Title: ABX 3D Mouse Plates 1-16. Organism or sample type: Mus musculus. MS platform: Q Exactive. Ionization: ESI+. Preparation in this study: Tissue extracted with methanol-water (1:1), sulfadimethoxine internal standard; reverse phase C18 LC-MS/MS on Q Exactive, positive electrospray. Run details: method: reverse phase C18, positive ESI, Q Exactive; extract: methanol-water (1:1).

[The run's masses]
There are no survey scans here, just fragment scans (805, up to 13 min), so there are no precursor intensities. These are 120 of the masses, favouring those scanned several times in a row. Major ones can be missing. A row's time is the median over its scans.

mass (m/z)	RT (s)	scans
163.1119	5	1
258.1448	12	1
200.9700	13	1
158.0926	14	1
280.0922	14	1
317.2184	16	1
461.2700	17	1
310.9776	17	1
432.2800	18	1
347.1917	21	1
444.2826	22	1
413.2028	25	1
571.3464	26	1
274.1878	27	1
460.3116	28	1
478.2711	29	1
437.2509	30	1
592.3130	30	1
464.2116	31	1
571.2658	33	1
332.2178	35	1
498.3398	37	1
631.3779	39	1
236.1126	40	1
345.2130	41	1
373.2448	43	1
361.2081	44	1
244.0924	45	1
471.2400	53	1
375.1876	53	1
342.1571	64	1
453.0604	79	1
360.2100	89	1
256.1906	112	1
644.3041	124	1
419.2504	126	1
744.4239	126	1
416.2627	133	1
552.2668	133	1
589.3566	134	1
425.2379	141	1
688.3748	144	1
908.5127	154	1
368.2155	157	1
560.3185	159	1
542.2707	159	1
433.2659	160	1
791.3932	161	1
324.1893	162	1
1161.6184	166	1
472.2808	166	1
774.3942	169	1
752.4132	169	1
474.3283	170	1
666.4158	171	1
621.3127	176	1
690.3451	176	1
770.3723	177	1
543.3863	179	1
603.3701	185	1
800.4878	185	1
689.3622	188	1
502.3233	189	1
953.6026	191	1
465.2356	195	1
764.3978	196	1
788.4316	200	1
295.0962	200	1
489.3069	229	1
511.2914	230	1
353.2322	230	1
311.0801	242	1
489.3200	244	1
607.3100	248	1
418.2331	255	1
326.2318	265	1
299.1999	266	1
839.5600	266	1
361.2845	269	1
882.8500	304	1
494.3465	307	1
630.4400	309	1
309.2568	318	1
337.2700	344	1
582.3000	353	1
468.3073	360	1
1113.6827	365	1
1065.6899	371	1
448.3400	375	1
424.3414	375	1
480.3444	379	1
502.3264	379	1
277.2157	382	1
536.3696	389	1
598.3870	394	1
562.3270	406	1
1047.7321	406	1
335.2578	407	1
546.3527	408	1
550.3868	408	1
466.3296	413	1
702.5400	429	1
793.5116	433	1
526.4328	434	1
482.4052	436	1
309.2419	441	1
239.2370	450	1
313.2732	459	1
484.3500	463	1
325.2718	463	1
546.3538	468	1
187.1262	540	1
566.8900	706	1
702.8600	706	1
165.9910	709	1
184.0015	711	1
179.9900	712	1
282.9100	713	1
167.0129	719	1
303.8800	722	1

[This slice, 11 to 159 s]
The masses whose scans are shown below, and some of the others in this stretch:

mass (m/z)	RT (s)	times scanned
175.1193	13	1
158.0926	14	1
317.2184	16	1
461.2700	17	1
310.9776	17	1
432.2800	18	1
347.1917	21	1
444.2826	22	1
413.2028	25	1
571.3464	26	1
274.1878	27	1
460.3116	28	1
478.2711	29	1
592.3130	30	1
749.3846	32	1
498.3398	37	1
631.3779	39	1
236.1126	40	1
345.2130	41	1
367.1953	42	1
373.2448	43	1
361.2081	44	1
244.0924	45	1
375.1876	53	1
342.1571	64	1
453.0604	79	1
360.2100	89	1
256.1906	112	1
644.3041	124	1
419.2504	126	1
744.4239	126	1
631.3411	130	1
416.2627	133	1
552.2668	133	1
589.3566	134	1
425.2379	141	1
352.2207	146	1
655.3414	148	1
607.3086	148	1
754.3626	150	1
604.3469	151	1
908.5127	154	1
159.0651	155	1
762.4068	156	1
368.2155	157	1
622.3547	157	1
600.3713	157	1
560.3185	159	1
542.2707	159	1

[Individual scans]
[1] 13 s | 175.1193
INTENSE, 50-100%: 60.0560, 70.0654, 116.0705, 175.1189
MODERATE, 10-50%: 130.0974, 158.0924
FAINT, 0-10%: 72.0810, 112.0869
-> Level 2: Arginine | C6H14N4O2 | [M+H]+ | N=C(N)NCCCC(N)C(=O)O

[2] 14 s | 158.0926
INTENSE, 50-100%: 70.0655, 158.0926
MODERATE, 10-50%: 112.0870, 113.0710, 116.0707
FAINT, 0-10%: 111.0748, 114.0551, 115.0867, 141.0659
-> Elutes with scan 1, and the two masses fit one molecule, C6H14N4O2, as [M+H]+ there and [M+H-NH3]+ here. The ion is then C6H12N3O2+.

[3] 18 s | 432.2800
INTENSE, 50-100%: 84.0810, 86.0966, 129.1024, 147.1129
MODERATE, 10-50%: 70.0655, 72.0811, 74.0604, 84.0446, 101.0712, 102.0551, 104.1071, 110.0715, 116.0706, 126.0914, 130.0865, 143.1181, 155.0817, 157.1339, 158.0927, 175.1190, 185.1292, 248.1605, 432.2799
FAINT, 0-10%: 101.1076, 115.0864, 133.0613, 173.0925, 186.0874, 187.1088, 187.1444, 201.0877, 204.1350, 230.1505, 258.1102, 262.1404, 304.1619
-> Likely formula C19H37N5O6 ([M+H]+, ion C19H38N5O6+). (p = 0.96)

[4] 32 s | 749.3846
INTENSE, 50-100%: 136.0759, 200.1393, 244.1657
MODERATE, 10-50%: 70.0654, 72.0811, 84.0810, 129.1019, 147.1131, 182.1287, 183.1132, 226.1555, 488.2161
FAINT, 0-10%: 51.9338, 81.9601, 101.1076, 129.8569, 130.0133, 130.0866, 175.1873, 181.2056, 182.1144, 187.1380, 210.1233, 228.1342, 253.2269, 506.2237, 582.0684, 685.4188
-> Likely formula C34H52N8O11 ([M+H]+, ion C34H53N8O11+). (p = 0.96)

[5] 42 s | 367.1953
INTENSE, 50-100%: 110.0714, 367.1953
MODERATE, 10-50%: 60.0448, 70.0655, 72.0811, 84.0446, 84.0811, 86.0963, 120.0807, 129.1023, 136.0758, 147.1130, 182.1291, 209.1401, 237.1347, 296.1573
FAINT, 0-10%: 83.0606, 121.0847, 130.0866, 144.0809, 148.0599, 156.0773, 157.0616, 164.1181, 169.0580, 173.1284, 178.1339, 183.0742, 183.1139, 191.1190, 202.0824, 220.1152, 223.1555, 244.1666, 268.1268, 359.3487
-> Likely formula C15H28N4O5 ([M+Na]+, ion C15H28N4NaO5+). This ion alone may not settle the call. (p = 0.92)

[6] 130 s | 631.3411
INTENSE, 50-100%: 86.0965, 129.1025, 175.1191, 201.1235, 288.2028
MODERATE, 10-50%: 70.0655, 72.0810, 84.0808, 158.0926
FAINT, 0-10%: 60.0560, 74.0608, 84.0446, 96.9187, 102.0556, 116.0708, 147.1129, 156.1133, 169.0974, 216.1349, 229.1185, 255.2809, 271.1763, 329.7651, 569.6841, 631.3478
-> Likely formula C26H46N8O10 ([M+H]+, ion C26H47N8O10+). (p = 0.93)

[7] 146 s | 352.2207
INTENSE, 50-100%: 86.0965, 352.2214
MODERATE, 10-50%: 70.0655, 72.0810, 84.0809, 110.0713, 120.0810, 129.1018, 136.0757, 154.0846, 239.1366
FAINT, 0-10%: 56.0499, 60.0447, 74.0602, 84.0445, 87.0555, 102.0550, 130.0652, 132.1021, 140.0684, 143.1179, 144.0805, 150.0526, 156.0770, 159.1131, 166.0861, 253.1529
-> Likely formula C16H31N3O4 ([M+Na]+, ion C16H31N3NaO4+). (p = 0.74).
Candidates for C16H31N3O4 [M+Na]+, with the chance of each: 0.10 Val-Val-Ile, CCC(C)C(NC(=O)C(NC(=O)C(N)C(C)C)C(C)C)C(=O)O | 0.03 Val-Val-Leu, CC(C)CC(NC(=O)C(NC(=O)C(N)C(C)C)C(C)C)C(=O)O | 0.87 other

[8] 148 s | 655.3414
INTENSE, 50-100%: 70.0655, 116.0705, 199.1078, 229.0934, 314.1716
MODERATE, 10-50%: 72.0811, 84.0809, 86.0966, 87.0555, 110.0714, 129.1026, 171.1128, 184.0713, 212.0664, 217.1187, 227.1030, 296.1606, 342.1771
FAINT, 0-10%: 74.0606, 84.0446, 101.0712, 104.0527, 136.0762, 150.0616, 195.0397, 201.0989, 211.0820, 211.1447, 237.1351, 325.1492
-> Likely formula C28H46N8O10 ([M+H]+, ion C28H47N8O10+). (p = 0.75) Likely class: Polypeptides.

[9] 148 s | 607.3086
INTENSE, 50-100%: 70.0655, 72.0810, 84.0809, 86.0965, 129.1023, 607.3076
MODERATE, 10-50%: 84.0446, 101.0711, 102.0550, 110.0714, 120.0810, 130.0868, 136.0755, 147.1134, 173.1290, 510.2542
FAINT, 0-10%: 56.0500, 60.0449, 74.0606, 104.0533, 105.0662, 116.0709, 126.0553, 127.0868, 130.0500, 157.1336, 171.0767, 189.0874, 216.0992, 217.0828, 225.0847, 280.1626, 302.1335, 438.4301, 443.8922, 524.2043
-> Likely formula C28H42N6O9 ([M+H]+, ion C28H43N6O9+). A better scan would help confirm this. (p = 0.83)

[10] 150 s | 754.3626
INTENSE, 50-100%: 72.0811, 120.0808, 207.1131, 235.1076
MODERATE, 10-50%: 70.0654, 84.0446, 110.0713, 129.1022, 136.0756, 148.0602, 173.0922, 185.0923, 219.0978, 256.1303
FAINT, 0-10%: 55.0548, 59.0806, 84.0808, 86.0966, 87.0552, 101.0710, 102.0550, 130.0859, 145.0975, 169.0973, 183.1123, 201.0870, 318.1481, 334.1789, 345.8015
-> Best ion formula, uncertain: C33H52N7O13+. (p = 0.88)

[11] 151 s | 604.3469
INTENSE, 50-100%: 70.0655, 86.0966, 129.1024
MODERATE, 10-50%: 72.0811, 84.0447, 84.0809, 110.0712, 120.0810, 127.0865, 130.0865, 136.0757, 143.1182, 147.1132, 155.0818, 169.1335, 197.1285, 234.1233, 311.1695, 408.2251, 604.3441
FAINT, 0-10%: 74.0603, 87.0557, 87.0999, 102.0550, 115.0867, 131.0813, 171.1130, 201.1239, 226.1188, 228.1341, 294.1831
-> Likely formula C29H45N7O7 ([M+H]+, ion C29H46N7O7+). (p = 0.90).
Candidates for C29H45N7O7 [M+H]+, with the chance of each: 0.19 CC(C)C(NC(=O)C1CCCN1)C(=O)NC(CC(N)=O)C(=O)NC(Cc1ccccc1)C(=O)NC(CCCCN)C(=O)O (in silico) | 0.81 other

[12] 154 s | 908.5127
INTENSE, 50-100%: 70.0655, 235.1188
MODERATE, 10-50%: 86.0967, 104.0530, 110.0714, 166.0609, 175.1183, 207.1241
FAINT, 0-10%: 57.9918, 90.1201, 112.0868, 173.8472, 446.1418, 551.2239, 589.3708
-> Fragments with one fitting formula: 112.0868 C5H10N3+, 110.0714 C5H8N3+, 86.0967 C5H12N+, 70.0655 C4H8N+. Possible markers: 110.0714 (histidine immonium), 86.0967 (leucine or isoleucine immonium), 70.0655 (proline immonium).

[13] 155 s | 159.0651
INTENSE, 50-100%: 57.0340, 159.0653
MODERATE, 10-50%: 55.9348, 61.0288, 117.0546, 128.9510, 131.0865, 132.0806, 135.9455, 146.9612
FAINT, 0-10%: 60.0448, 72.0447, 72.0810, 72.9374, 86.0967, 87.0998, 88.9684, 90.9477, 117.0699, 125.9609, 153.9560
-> Losses from the precursor: C2H2O to 117.0546. Likely formula C7H10O4 ([M+H]+, ion C7H11O4+). (p = 0.73).
Candidates, with the chance of each: 0.19 Glyceryl diacetate, CC(=O)OCC(CO)OC(C)=O as [M+H-H2O]+ | 0.11 (3-acetyloxy-2-hydroxypropyl) acetate, CC(=O)OCC(O)COC(C)=O as [M+H-H2O]+ | 0.07 2-acetyloxyprop-1-enyl acetate, CC(=O)OC=C(C)OC(C)=O as [M+H]+ | 0.05 [(E)-3-acetyloxyprop-2-enyl] acetate, CC(=O)OC=CCOC(C)=O as [M+H]+ | 0.58 other

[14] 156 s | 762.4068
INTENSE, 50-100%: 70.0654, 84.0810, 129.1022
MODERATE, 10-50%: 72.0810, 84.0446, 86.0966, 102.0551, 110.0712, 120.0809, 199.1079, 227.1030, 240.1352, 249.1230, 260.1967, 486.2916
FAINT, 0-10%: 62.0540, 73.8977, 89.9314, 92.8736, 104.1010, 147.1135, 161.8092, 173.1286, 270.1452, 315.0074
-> Fragments with one fitting formula: 129.1022 C6H13N2O+, 120.0809 C8H10N+, 86.0966 C5H12N+, 84.0810 C5H10N+, 70.0654 C4H8N+. Possible markers: 120.0809 (phenylalanine immonium), 86.0966 (leucine or isoleucine immonium), 84.0810 (lysine or pipecolate immonium).

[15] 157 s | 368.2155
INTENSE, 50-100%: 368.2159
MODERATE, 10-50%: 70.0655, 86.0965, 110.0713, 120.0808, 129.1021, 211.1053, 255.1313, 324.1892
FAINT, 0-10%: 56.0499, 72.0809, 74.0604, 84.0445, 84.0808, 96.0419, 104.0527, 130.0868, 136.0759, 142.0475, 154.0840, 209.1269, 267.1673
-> Likely formula C16H31N3O5 ([M+Na]+, ion C16H31N3NaO5+). (p = 0.89)

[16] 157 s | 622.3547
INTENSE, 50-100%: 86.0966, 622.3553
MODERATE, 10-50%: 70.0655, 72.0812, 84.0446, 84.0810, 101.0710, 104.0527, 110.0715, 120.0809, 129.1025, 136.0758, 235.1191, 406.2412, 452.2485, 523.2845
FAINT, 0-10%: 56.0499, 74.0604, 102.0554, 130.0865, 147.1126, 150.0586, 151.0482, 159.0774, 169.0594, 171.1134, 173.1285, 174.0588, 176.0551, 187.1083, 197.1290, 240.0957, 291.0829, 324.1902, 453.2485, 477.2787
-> Fragments with one fitting formula: 129.1025 C6H13N2O+, 101.0710 C4H9N2O+, 86.0966 C5H12N+, 84.0810 C5H10N+, 70.0655 C4H8N+. Possible markers: 86.0966 (leucine or isoleucine immonium), 84.0810 (lysine or pipecolate immonium), 70.0655 (proline immonium). Formula candidates: C28H52N3O12+ 0.26.

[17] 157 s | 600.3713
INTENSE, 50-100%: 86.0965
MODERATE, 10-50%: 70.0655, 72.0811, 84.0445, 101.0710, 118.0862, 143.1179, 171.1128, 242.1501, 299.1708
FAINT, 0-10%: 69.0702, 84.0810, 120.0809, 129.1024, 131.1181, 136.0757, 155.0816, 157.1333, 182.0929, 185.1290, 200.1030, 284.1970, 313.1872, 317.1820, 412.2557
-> Likely formula C27H49N7O8 ([M+H]+, ion C27H50N7O8+). (p = 0.74)

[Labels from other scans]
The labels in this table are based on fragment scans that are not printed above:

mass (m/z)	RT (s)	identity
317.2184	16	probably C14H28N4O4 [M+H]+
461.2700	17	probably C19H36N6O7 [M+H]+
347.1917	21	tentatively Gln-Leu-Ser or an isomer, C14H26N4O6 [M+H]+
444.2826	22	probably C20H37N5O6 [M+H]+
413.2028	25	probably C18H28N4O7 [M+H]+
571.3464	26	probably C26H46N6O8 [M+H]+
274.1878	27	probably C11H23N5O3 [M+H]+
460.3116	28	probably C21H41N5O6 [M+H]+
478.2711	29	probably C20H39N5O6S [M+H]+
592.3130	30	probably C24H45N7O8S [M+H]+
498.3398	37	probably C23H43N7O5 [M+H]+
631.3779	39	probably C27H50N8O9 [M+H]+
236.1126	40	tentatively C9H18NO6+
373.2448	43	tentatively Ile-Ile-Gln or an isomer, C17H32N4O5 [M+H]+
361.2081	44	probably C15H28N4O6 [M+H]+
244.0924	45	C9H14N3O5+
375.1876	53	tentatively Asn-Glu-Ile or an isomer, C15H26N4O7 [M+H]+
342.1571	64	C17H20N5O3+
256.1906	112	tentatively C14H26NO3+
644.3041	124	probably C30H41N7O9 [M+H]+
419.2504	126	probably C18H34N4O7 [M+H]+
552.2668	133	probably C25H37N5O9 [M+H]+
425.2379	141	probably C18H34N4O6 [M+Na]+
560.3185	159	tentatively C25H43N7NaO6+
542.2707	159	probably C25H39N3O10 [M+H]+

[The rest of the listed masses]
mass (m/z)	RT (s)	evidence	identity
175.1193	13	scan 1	putatively Arginine, C6H14N4O2 [M+H]+
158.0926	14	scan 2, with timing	probably [M+H-NH3]+ of the molecule that gives 175.1193 (putatively Arginine)
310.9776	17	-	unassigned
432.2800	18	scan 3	probably C19H37N5O6 [M+H]+
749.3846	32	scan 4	probably C34H52N8O11 [M+H]+
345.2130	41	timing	probably [M+H]+ of the molecule that gives 367.1953 (C15H28N4O5)
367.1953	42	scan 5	probably C15H28N4O5 [M+Na]+
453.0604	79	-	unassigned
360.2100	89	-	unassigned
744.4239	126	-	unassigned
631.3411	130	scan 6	probably C26H46N8O10 [M+H]+
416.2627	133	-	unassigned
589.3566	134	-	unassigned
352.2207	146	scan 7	probably C16H31N3O4 [M+Na]+
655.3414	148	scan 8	probably C28H46N8O10 [M+H]+
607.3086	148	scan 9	probably C28H42N6O9 [M+H]+
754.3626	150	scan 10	tentatively C33H52N7O13+
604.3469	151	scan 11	probably C29H45N7O7 [M+H]+
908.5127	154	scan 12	unassigned
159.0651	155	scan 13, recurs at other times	probably C7H10O4 [M+H]+ (perhaps background, or a peak's tail)
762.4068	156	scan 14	unassigned
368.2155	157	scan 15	probably C16H31N3O5 [M+Na]+
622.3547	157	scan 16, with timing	probably [M+Na]+ of the molecule that gives 600.3713 (C27H49N7O8)
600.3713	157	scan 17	probably C27H49N7O8 [M+H]+

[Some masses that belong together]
- At 13 s, 2 masses probably come from one molecule, putatively Arginine (C6H14N4O2): 175.1193 [M+H]+ and 158.0926 [M+H-NH3]+.
- At 42 s, 2 masses probably come from one molecule, C15H28N4O5: 367.1953 [M+Na]+ and 345.2130 [M+H]+.
- At 157 s, 2 masses probably come from one molecule, C27H49N7O8: 600.3713 [M+H]+ and 622.3547 [M+Na]+.